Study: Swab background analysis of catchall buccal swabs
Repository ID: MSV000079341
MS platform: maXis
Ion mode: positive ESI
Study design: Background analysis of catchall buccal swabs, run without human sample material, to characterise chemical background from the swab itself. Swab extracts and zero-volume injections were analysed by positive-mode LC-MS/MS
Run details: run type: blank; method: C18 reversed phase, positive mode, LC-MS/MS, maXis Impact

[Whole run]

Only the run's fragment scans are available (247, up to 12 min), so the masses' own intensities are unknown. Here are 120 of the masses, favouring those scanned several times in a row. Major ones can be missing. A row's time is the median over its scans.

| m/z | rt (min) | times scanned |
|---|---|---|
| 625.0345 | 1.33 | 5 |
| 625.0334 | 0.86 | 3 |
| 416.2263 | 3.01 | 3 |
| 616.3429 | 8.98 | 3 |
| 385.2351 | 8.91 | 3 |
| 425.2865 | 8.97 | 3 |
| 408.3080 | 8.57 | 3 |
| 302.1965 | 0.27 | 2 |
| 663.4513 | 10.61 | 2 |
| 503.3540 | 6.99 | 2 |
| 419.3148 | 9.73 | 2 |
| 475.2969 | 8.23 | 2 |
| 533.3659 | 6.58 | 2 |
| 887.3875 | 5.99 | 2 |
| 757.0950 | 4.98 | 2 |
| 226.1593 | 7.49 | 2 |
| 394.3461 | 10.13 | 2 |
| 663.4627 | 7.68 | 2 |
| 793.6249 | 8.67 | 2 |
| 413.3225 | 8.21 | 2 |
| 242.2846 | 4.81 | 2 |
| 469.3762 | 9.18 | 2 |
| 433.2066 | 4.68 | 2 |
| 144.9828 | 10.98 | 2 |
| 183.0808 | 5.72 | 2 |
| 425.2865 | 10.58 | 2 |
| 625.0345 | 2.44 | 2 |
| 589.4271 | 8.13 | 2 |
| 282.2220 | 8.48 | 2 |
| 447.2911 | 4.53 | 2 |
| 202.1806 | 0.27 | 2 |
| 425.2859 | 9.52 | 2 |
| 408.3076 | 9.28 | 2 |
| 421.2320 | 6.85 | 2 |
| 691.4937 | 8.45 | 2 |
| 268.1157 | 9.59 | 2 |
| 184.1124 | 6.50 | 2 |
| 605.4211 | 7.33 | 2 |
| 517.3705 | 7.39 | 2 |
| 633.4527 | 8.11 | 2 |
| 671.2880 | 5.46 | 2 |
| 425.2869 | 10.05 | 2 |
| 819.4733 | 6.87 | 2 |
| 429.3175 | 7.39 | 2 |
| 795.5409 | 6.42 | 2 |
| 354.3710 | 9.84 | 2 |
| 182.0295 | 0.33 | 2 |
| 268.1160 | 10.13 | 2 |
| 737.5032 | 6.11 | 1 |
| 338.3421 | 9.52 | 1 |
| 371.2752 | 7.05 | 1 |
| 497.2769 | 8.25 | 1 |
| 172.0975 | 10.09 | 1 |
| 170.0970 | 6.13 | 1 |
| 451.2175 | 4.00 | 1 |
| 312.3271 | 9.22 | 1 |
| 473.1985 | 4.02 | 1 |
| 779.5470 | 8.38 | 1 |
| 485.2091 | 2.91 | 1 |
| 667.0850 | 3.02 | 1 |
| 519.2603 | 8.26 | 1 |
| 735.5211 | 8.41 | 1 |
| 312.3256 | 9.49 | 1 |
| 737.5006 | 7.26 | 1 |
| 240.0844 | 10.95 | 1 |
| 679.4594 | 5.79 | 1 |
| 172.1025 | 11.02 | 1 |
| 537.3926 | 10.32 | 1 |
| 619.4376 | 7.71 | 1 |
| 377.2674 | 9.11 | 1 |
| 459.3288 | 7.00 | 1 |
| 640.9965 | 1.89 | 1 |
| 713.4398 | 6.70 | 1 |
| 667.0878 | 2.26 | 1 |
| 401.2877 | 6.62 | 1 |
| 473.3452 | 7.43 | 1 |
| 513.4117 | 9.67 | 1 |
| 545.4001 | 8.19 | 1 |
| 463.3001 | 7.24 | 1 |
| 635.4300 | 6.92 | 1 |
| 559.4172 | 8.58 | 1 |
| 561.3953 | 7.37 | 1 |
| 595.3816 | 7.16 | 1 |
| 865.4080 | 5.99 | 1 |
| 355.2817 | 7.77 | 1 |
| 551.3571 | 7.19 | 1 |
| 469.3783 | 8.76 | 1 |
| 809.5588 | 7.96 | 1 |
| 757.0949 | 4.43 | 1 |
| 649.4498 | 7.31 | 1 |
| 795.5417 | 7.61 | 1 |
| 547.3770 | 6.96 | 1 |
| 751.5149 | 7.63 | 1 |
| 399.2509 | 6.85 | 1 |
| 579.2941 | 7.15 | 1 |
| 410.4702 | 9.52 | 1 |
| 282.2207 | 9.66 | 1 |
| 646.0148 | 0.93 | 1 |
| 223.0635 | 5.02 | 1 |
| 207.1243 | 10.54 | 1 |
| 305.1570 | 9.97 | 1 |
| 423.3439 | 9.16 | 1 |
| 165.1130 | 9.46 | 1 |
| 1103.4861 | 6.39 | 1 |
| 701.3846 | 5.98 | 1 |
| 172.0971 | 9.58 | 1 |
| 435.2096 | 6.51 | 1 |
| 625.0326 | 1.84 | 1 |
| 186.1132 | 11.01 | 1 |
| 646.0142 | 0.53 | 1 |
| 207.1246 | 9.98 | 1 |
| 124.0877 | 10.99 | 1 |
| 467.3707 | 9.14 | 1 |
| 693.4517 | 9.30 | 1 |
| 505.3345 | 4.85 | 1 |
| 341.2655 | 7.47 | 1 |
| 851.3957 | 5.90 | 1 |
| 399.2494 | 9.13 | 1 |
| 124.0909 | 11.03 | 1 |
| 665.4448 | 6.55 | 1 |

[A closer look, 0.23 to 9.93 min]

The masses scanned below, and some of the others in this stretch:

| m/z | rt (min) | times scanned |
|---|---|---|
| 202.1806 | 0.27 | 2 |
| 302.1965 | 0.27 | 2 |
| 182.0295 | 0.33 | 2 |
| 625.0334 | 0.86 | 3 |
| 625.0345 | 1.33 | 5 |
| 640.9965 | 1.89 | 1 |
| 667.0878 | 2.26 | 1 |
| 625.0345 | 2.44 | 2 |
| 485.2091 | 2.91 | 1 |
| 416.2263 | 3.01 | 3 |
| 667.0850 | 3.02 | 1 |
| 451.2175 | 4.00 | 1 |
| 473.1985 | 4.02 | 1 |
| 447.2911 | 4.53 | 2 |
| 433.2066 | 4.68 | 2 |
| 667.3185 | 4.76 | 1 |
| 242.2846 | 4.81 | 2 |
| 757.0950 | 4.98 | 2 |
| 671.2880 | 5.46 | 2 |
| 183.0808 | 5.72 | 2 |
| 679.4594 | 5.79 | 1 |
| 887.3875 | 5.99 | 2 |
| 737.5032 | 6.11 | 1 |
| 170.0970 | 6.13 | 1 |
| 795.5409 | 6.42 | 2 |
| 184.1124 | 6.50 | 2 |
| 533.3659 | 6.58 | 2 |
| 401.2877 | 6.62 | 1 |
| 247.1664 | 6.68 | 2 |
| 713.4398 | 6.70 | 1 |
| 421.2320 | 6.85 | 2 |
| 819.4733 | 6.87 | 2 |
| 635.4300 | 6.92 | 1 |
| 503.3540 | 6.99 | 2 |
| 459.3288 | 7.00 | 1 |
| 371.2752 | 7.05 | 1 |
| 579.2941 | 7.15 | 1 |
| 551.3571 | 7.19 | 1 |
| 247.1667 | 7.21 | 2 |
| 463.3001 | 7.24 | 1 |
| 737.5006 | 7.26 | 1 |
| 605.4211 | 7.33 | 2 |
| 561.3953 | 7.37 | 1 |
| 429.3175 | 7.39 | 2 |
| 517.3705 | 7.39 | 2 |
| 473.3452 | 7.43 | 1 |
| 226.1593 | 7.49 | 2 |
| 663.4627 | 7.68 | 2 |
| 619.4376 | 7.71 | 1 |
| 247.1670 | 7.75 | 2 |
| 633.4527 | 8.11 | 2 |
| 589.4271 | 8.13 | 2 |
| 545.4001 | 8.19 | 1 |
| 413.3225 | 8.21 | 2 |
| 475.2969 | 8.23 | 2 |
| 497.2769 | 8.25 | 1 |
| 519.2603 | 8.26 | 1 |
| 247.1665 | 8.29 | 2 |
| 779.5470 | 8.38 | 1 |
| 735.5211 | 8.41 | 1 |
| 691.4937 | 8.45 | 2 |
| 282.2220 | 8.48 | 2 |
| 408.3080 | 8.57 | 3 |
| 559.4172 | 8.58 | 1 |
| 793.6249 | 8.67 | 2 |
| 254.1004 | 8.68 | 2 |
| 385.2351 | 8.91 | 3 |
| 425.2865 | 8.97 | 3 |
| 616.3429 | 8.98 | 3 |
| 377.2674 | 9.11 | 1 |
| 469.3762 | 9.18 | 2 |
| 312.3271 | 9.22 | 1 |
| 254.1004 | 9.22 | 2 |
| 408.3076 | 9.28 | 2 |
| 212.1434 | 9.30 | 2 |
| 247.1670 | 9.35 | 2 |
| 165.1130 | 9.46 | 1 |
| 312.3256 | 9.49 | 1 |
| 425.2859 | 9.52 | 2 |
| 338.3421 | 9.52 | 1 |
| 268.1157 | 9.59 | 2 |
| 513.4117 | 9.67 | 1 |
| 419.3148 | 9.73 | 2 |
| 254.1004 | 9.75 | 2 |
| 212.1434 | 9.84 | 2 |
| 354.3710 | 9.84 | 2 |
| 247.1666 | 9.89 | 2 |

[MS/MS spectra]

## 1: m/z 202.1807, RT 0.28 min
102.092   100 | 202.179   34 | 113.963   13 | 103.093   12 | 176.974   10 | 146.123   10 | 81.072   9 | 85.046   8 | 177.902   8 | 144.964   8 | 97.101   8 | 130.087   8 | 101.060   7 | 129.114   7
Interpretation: Ion C11H24NO2+, likely [M+H]+ of C11H23NO2; structure open.
Possible structures for C11H23NO2 [M+H]+ (probability):
14% 4-Hydroxy-1-(2-hydroxyethyl)-2,2,6,6-tetramethylpiperidine, CC1(C)CC(O)CC(C)(C)N1CCO
86% none of these
Peak assignments:
97.101: C7H13+
101.060: C5H9O2+
102.092: C5H12NO+
130.087: C6H12NO2+ (loss of C5H12)
202.179: C11H24NO2+ precursor

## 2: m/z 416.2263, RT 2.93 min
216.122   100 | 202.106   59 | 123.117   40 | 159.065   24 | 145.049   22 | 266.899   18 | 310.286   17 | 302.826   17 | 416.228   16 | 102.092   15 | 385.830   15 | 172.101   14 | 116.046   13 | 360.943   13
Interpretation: Ion C20H34NO8+, likely [M+H]+ of C20H33NO8; structure open. A better scan would help confirm this.
Possible structures for C20H33NO8 [M+H]+ (probability):
14% COC(=O)CCC(=O)OCCN1C(C)(C)CC(OC(=O)CCC(=O)O)CC1(C)C (in silico)
86% none of these
Peak assignments:
102.092: C5H12NO+
123.117: C9H15+
145.049: C6H9O4+
159.065: C7H11O4+
202.106: C9H16NO4+
216.122: C10H18NO4+
416.228: C20H34NO8+ precursor

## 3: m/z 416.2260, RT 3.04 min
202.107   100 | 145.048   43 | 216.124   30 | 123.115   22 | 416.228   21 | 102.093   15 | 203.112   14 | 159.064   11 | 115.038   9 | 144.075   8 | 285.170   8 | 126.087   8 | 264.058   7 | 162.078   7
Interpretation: Ion C20H34NO8+, likely [M+H]+ of C20H33NO8; structure open. A better scan would help confirm this.
Possible structures for C20H33NO8 [M+H]+ (probability):
16% COC(=O)CCC(=O)OCCN1C(C)(C)CC(OC(=O)CCC(=O)O)CC1(C)C (in silico)
84% none of these
Peak assignments:
102.093: C5H12NO+
115.038: C5H7O3+
123.115: C9H15+
145.048: C6H9O4+
159.064: C7H11O4+
162.078: C6H12NO4+
202.107: C9H16NO4+
216.124: C10H18NO4+
285.170: C15H25O5+
416.228: C20H34NO8+ precursor

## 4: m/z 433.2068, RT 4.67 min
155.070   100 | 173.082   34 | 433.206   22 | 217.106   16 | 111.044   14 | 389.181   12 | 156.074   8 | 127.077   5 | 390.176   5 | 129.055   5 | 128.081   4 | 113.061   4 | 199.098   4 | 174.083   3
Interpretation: Tentatively 1,4,7,14,17,20-hexaoxacyclohexacosane-8,13,21,26-tetrone, O=C1CCCCC(=O)OCCOCCOC(=O)CCCCC(=O)OCCOCCO1 or a related isomer (C20H32O10, [M+H]+). Class: Carboxylic acids and derivatives.
Possible structures for C20H32O10 [M+H]+ (probability):
38% 1,4,7,14,17,20-hexaoxacyclohexacosane-8,13,21,26-tetrone, O=C1CCCCC(=O)OCCOCCOC(=O)CCCCC(=O)OCCOCCO1
62% none of these
Peak assignments:
111.044: C6H7O2+
113.061: C6H9O2+
127.077: C7H11O2+
129.055: C6H9O3+
155.070: C8H11O3+
173.082: C8H13O4+
217.106: C10H17O5+
389.181: C18H29O9+ (loss of C2H4O)
433.206: C20H33O10+ precursor

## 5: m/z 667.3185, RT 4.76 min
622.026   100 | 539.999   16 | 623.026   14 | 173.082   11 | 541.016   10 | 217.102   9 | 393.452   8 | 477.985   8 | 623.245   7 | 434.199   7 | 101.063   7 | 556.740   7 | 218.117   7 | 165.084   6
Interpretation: Composition C30H51O16+; not identified further. A better scan would help confirm this. Much of the strong signal is not assigned to this ion.

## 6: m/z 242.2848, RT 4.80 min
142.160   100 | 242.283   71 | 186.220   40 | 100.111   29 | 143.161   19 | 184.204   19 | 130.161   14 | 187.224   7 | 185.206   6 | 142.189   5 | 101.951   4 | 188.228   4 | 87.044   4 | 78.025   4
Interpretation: Composition C16H36N+; not identified further. A better scan would help confirm this.
Peak assignments:
100.111: C6H14N+
130.161: C8H20N+
142.160: C9H20N+
186.220: C12H28N+ (loss of C4H8)
242.283: C16H36N+ precursor

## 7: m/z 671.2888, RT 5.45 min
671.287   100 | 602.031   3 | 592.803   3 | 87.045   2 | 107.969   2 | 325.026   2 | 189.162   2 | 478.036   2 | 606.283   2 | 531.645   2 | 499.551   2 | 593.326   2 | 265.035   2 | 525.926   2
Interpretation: Composition C30H48NaO15+; not identified further. Another ion of the same compound would help confirm this.

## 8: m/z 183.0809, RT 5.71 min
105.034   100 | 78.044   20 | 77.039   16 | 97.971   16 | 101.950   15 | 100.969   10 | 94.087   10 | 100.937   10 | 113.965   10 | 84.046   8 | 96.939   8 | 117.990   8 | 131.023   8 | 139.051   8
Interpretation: Tentatively Benzophenone, O=C(c1ccccc1)c1ccccc1 (C13H10O, [M+H]+).
Possible structures for C13H10O [M+H]+ (probability):
58% Benzophenone, O=C(c1ccccc1)c1ccccc1
42% none of these
Peak assignments:
77.039: C6H5+
105.034: C7H5O+ (loss of C6H6)

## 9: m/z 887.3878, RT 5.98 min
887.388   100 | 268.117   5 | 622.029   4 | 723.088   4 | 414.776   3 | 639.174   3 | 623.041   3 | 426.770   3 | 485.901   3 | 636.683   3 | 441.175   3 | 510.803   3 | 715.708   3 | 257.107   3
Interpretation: Best ion formula, uncertain: C40H64NaO20+. Another ion of the same compound would help confirm this.

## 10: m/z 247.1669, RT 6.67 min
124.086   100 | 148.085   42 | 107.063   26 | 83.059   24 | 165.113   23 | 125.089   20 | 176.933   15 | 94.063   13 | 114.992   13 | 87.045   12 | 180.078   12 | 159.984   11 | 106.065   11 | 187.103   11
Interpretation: Best ion formula, uncertain: C12H19N6+. A better scan would help confirm this.
Peak assignments:
83.059: C4H7N2+
94.063: C6H8N+
106.065: C7H8N+
124.086: C6H10N3+
165.113: C8H13N4+ (loss of C4H6N2)

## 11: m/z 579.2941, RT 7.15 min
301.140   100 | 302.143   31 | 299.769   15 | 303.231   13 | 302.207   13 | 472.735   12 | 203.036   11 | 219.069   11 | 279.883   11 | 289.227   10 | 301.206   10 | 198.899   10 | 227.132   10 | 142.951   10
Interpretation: Best ion formula, uncertain: C32H44NaO8+. Another ion of the same compound would help confirm this.
Peak assignments:
203.036: C11H7O4+
301.140: C16H22NaO4+

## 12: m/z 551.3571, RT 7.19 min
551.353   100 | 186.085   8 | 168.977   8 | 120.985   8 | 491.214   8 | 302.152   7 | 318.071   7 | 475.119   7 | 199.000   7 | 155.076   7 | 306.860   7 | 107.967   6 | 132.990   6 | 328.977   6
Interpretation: Best ion formula, uncertain: C29H52NaO8+. Another ion of the same compound would help confirm this.

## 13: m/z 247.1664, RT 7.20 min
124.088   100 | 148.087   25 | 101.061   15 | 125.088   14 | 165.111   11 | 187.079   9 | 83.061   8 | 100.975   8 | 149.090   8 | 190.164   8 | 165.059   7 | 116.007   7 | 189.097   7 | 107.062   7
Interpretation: Best ion formula, uncertain: C12H19N6+.
Peak assignments:
83.061: C4H7N2+
107.062: C6H7N2+
124.088: C6H10N3+
148.087: C8H10N3+ (loss of C4H9N3)

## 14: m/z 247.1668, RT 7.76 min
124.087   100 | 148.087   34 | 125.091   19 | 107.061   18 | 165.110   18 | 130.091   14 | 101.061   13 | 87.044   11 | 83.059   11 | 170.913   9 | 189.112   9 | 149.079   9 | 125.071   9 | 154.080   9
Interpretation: Best ion formula, uncertain: C16H23O2+. A better scan would help confirm this.
Peak assignments:
87.044: C4H7O2+
101.061: C5H9O2+

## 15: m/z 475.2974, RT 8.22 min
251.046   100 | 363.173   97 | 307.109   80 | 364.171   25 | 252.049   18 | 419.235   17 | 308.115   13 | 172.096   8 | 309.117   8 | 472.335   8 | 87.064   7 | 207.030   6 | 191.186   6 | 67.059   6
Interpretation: Tentatively bis(2,4-ditert-butylphenyl) hydrogen phosphate, CC(C)(C)c1ccc(OP(=O)(O)Oc2ccc(C(C)(C)C)cc2C(C)(C)C)c(C(C)(C)C)c1 (C28H43O4P, [M+H]+). Class: Organic phosphoric acids and derivatives.
Possible structures for C28H43O4P [M+H]+ (probability):
67% bis(2,4-ditert-butylphenyl) hydrogen phosphate, CC(C)(C)c1ccc(OP(=O)(O)Oc2ccc(C(C)(C)C)cc2C(C)(C)C)c(C(C)(C)C)c1
33% none of these
Peak assignments:
251.046: C12H12O4P+
307.109: C16H20O4P+
363.173: C20H28O4P+
419.235: C24H36O4P+ (loss of C4H8)

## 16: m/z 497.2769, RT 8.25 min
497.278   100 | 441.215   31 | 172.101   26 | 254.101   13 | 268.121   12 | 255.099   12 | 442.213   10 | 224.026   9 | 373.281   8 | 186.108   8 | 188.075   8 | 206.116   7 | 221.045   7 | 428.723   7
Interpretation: Appears at about the same time as scan 15, and the two masses fit one molecule, C28H43O4P, as [M+H]+ there and [M+Na]+ here. So this ion is probably C28H43NaO4P+.

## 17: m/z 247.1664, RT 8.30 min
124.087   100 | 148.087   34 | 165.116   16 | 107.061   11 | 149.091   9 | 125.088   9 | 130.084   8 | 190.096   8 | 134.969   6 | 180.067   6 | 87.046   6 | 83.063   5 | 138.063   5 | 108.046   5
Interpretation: Best ion formula, uncertain: C16H23O2+. A better scan would help confirm this.

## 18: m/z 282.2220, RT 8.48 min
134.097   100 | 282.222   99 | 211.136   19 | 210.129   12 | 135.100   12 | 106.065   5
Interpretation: Tentatively N-phenyl-4-(2,4,4-trimethylpentan-2-yl)aniline, CC(C)(C)CC(C)(C)c1ccc(Nc2ccccc2)cc1 (C20H27N, [M+H]+).
Possible structures for C20H27N [M+H]+ (probability):
58% N-phenyl-4-(2,4,4-trimethylpentan-2-yl)aniline, CC(C)(C)CC(C)(C)c1ccc(Nc2ccccc2)cc1
10% DBDPA, CC(C)(C)c1ccc(Nc2ccc(C(C)(C)C)cc2)cc1
6% 4-(2-methylheptan-2-yl)-N-phenylaniline, CCCCCC(C)(C)c1ccc(Nc2ccccc2)cc1
26% none of these
Peak assignments:
106.065: C7H8N+
134.097: C9H12N+
210.129: C15H16N+ (loss of C5H12)
282.222: C20H28N+ precursor

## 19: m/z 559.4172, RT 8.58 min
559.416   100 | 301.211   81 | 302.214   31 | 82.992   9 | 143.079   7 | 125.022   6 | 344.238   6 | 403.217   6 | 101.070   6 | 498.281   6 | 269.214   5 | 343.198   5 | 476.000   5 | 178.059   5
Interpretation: By mass alone: 101.070 C4H9N2O+. Formula: undetermined. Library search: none.

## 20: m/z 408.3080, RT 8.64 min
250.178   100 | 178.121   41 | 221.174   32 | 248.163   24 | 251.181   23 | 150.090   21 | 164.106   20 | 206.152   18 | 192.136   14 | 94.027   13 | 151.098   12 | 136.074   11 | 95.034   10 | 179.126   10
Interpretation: Ranked ion formulas (unconfirmed): C24H42NO4+ 0.42. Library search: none.

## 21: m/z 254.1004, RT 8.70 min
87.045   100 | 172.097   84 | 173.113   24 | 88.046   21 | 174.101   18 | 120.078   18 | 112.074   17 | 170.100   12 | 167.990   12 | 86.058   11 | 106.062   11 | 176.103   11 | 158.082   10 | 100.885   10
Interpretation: Best ion formula, uncertain: C10H17NNaO5+.
Possible structures for C10H17NO5 [M+Na]+ (probability):
38% 2-[acetyl(2-acetyloxyethyl)amino]ethyl acetate, CC(=O)OCCN(CCOC(C)=O)C(C)=O
62% none of these
Peak assignments:
87.045: C4H7O2+
106.062: C5H9NNa+
112.074: C4H11NNaO+
120.078: C6H11NNa+
158.082: C7H12NO3+ (loss of C3H5NaO2)
167.990: C4H3NNaO5+ (loss of C6H14)
172.097: C8H14NO3+ (loss of C2H3NaO2)
176.103: C9H15NNaO+ (loss of CH2O4)

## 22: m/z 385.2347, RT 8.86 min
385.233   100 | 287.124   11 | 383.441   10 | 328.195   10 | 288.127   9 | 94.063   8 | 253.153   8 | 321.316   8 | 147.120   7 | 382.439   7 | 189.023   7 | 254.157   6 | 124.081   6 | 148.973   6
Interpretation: Best ion formula, uncertain: C22H34NaO4+.

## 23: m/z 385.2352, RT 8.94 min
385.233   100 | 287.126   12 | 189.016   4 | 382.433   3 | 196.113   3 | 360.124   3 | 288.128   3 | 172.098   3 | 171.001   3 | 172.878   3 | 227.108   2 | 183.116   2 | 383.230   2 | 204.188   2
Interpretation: Best ion formula, uncertain: C22H34NaO4+.

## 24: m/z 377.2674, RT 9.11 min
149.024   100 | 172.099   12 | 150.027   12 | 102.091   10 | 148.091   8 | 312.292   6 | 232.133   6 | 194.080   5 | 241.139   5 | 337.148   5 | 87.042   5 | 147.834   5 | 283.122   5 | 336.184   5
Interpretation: Best ion formula, uncertain: C23H37O4+. Class: Benzene and substituted derivatives.
Possible structures for C23H36O4 [M+H]+ (probability):
14% 2-O-decyl 1-O-pentyl benzene-1,2-dicarboxylate, CCCCCCCCCCOC(=O)c1ccccc1C(=O)OCCCCC
5% 1-O-hexyl 2-O-(7-methyloctyl) benzene-1,2-dicarboxylate, CCCCCCOC(=O)c1ccccc1C(=O)OCCCCCCC(C)C
4% 1-O-heptyl 2-O-octan-4-yl benzene-1,2-dicarboxylate, CCCCCCCOC(=O)c1ccccc1C(=O)OC(CCC)CCCC
3% 1-O-hexyl 2-O-nonyl benzene-1,2-dicarboxylate, CCCCCCCCCOC(=O)c1ccccc1C(=O)OCCCCCC
74% none of these
Peak assignments:
149.024: C8H5O3+

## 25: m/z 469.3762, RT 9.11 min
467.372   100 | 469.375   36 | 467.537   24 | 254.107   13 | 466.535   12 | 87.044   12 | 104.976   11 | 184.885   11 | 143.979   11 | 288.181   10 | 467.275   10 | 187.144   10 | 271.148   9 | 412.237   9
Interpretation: By mass alone: 87.044 C4H7O2+. Formula: undetermined. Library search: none.

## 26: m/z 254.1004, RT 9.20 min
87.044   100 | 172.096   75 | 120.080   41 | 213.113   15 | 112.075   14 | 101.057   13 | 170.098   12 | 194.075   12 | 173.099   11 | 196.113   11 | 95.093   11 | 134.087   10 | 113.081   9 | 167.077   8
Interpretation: By mass alone: 87.044 C4H7O2+. Ranked ion formulas (unconfirmed): C12H16NO5+ 0.29. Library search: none.

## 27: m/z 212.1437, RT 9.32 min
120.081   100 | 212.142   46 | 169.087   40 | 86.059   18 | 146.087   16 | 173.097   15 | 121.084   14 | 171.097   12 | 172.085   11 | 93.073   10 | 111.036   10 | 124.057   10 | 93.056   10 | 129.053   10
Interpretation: Ion C15H18N+, likely [M+H]+ of C15H17N; structure open.
Possible structures for C15H17N [M+H]+ (probability):
10% N-phenyl-4-propan-2-ylaniline, CC(C)c1ccc(Nc2ccccc2)cc1
90% none of these
Peak assignments:
120.081: C8H10N+ (loss of C7H8)
212.142: C15H18N+ precursor

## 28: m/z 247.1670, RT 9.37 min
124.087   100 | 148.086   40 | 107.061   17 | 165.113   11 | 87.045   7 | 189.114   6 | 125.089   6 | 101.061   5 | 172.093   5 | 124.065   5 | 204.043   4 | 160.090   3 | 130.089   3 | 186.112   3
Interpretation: Best ion formula, uncertain: C12H19N6+.
Peak assignments:
107.061: C6H7N2+
124.087: C6H10N3+
148.086: C8H10N3+ (loss of C4H9N3)
165.113: C8H13N4+ (loss of C4H6N2)
189.114: C10H13N4+ (loss of C2H6N2)

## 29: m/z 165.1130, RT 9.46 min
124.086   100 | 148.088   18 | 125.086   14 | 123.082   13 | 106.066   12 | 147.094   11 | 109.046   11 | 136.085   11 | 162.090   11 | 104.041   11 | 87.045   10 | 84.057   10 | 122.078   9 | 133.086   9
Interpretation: Precursor loses NH3 to 148.088. Ranked ion formulas (unconfirmed): C8H13N4+ 0.78. Assuming C8H13N4+: assigned ions: 148.088 C8H10N3+, 124.086 C6H10N3+, 106.066 C7H8N+, 84.057 C3H6N3+. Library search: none.

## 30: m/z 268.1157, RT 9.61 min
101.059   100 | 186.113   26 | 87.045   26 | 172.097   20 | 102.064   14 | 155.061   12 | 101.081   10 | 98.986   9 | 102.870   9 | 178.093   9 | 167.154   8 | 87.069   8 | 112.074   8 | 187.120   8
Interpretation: By mass alone: 87.045 C4H7O2+. Formula: undetermined. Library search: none.

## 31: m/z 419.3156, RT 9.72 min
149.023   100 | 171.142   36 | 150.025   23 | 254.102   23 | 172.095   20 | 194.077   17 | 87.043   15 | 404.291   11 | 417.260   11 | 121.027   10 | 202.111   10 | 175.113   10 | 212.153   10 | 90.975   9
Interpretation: Best ion formula, uncertain: C26H43O4+. Class: Benzene and substituted derivatives.
Peak assignments:
87.043: C4H7O2+
121.027: C7H5O2+
149.023: C8H5O3+
175.113: C12H15O+

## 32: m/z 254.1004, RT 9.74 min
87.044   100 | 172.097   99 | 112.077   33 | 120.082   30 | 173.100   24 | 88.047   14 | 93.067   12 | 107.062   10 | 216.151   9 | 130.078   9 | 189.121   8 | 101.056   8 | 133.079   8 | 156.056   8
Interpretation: By mass alone: 87.044 C4H7O2+. Formula: undetermined. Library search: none.

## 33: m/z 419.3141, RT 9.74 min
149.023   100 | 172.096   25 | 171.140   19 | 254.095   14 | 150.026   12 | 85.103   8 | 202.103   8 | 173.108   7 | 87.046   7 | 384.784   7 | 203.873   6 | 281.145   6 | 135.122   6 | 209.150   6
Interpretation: Best ion formula, uncertain: C26H43O4+.
Peak assignments:
85.103: C6H13+
87.046: C4H7O2+
149.023: C8H5O3+
171.140: C10H19O2+

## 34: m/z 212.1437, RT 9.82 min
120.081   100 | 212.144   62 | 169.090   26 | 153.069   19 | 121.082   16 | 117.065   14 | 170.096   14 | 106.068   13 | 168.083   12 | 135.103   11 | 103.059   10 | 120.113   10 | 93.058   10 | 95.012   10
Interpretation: Ion C15H18N+, likely [M+H]+ of C15H17N; structure open.
Peak assignments:
120.081: C8H10N+ (loss of C7H8)
153.069: C12H9+ (loss of C3H9N)
168.083: C12H10N+ (loss of C3H8)
170.096: C12H12N+ (loss of C3H6)
212.144: C15H18N+ precursor

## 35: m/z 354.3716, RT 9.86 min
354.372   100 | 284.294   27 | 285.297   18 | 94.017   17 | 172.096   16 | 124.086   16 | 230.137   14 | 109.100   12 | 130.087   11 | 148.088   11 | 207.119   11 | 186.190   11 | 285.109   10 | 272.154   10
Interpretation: Composition C23H48NO+; not identified further. A better scan would help confirm this.

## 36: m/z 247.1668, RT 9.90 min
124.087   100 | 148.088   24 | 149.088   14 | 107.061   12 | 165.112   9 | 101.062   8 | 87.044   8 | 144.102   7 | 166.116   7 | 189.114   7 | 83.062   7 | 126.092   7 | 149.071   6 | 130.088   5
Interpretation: Best ion formula, uncertain: C12H19N6+. A better scan would help confirm this.
Peak assignments:
83.062: C4H7N2+
107.061: C6H7N2+
124.087: C6H10N3+
148.088: C8H10N3+ (loss of C4H9N3)
165.112: C8H13N4+ (loss of C4H6N2)
189.114: C10H13N4+ (loss of C2H6N2)

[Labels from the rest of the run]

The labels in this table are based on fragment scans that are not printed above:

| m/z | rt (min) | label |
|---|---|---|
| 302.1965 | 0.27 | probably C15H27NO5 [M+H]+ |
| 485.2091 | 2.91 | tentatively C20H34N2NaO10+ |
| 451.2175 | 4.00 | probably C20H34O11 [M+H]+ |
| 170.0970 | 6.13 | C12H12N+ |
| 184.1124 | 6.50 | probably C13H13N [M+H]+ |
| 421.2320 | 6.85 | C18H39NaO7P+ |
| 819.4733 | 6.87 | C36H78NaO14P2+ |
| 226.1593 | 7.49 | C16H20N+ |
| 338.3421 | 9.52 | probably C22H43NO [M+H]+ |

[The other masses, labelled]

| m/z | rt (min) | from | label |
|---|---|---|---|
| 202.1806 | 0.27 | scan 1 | probably C11H23NO2 [M+H]+ |
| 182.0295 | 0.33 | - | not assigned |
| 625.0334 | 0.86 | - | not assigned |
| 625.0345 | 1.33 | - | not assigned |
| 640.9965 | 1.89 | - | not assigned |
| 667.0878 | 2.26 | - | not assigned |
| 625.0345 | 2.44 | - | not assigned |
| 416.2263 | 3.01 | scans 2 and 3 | probably C20H33NO8 [M+H]+ |
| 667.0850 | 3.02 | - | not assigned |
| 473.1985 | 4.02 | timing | probably [M+Na]+ of the molecule that gives 451.2175 (C20H34O11) |
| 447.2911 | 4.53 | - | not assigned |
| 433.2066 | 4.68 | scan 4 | tentatively 1,4,7,14,17,20-hexaoxacyclohexacosane-8,13,21,26-tetrone or an isomer, C20H32O10 [M+H]+, usually a lab contaminant |
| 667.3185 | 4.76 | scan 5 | probably C30H51O16+ (the spectrum may be mixed) |
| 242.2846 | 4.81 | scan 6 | probably C16H36N+ |
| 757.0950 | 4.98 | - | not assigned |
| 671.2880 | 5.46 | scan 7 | probably C30H48NaO15+ |
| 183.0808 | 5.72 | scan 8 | tentatively Benzophenone, C13H10O [M+H]+, usually a lab contaminant |
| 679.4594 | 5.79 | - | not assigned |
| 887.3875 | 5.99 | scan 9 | tentatively C40H64NaO20+ |
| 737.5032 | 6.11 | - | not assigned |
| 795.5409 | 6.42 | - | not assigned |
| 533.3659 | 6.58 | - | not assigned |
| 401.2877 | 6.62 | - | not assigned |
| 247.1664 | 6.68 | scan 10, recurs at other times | tentatively C12H19N6+ (perhaps background, or a peak's tail) |
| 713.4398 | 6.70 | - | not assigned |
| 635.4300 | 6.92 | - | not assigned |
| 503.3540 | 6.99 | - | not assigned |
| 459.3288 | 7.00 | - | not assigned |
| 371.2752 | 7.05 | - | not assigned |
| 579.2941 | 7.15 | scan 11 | tentatively C32H44NaO8+ |
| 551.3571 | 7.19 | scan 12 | tentatively C29H52NaO8+ |
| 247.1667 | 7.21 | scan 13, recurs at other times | tentatively C12H19N6+ (perhaps background, or a peak's tail) |
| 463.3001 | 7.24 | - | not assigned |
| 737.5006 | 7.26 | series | likely an ethoxylated polymer, one of a series with steps of C2H4O |
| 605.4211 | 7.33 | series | likely an ethoxylated polymer, one of a series with steps of C2H4O |
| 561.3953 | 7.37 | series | likely an ethoxylated polymer, one of a series with steps of C2H4O |
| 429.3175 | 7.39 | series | likely an ethoxylated polymer, one of a series with steps of C2H4O |
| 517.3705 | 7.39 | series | likely an ethoxylated polymer, one of a series with steps of C2H4O |
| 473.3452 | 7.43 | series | likely an ethoxylated polymer, one of a series with steps of C2H4O |
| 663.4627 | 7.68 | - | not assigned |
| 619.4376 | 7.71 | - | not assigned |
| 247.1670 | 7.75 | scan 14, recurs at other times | tentatively C16H23O2+ (perhaps background, or a peak's tail) |
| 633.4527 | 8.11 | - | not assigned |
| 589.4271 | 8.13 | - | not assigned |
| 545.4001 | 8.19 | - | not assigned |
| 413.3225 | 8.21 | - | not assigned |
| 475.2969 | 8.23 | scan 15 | tentatively bis(2,4-ditert-butylphenyl) hydrogen phosphate, C28H43O4P [M+H]+, usually a lab contaminant |
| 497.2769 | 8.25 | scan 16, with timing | probably [M+Na]+ of the molecule that gives 475.2969 (C28H43O4P), usually a lab contaminant |
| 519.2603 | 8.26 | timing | probably [M+2Na-H]+ of the molecule that gives 475.2969 (C28H43O4P), usually a lab contaminant |
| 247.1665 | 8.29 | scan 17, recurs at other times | tentatively C16H23O2+ (perhaps background, or a peak's tail) |
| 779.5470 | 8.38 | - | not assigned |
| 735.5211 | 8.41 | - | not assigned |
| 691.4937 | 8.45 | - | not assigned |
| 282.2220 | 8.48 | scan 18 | tentatively N-phenyl-4-(2,4,4-trimethylpentan-2-yl)aniline, C20H27N [M+H]+, usually a lab contaminant |
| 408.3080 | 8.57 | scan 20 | not assigned |
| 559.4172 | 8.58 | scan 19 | not assigned |
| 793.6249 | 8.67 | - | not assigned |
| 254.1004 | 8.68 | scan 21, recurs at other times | tentatively C10H17NNaO5+ (perhaps background, or a peak's tail) |
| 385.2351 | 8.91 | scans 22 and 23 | tentatively C22H34NaO4+ |
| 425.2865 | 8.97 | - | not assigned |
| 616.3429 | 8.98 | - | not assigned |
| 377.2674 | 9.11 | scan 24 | tentatively C23H37O4+ |
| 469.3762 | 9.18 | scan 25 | not assigned |
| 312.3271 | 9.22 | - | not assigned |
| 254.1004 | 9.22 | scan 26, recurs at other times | not assigned (perhaps background, or a peak's tail) |
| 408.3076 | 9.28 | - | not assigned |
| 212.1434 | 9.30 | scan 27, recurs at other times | probably C15H17N [M+H]+ (perhaps background, or a peak's tail) |
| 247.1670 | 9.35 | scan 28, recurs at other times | tentatively C12H19N6+ (perhaps background, or a peak's tail) |
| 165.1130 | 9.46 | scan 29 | not assigned |
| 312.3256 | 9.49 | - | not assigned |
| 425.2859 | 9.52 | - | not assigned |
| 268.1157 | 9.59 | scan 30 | not assigned |
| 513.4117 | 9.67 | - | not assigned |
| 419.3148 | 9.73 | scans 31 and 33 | tentatively C26H43O4+ |
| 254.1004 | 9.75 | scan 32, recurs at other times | not assigned (perhaps background, or a peak's tail) |
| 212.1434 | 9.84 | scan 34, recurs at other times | probably C15H17N [M+H]+ (perhaps background, or a peak's tail) |
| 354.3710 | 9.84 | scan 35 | probably C23H48NO+ |
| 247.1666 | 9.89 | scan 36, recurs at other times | tentatively C12H19N6+ (perhaps background, or a peak's tail) |

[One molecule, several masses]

- At 4.00 min, 2 masses probably come from one molecule, C20H34O11: 451.2175 [M+H]+ and 473.1985 [M+Na]+.
- At 8.23 min, 3 masses probably come from one molecule, tentatively bis(2,4-ditert-butylphenyl) hydrogen phosphate (C28H43O4P), usually a lab contaminant: 475.2969 [M+H]+, 497.2769 [M+Na]+ and 519.2603 [M+2Na-H]+.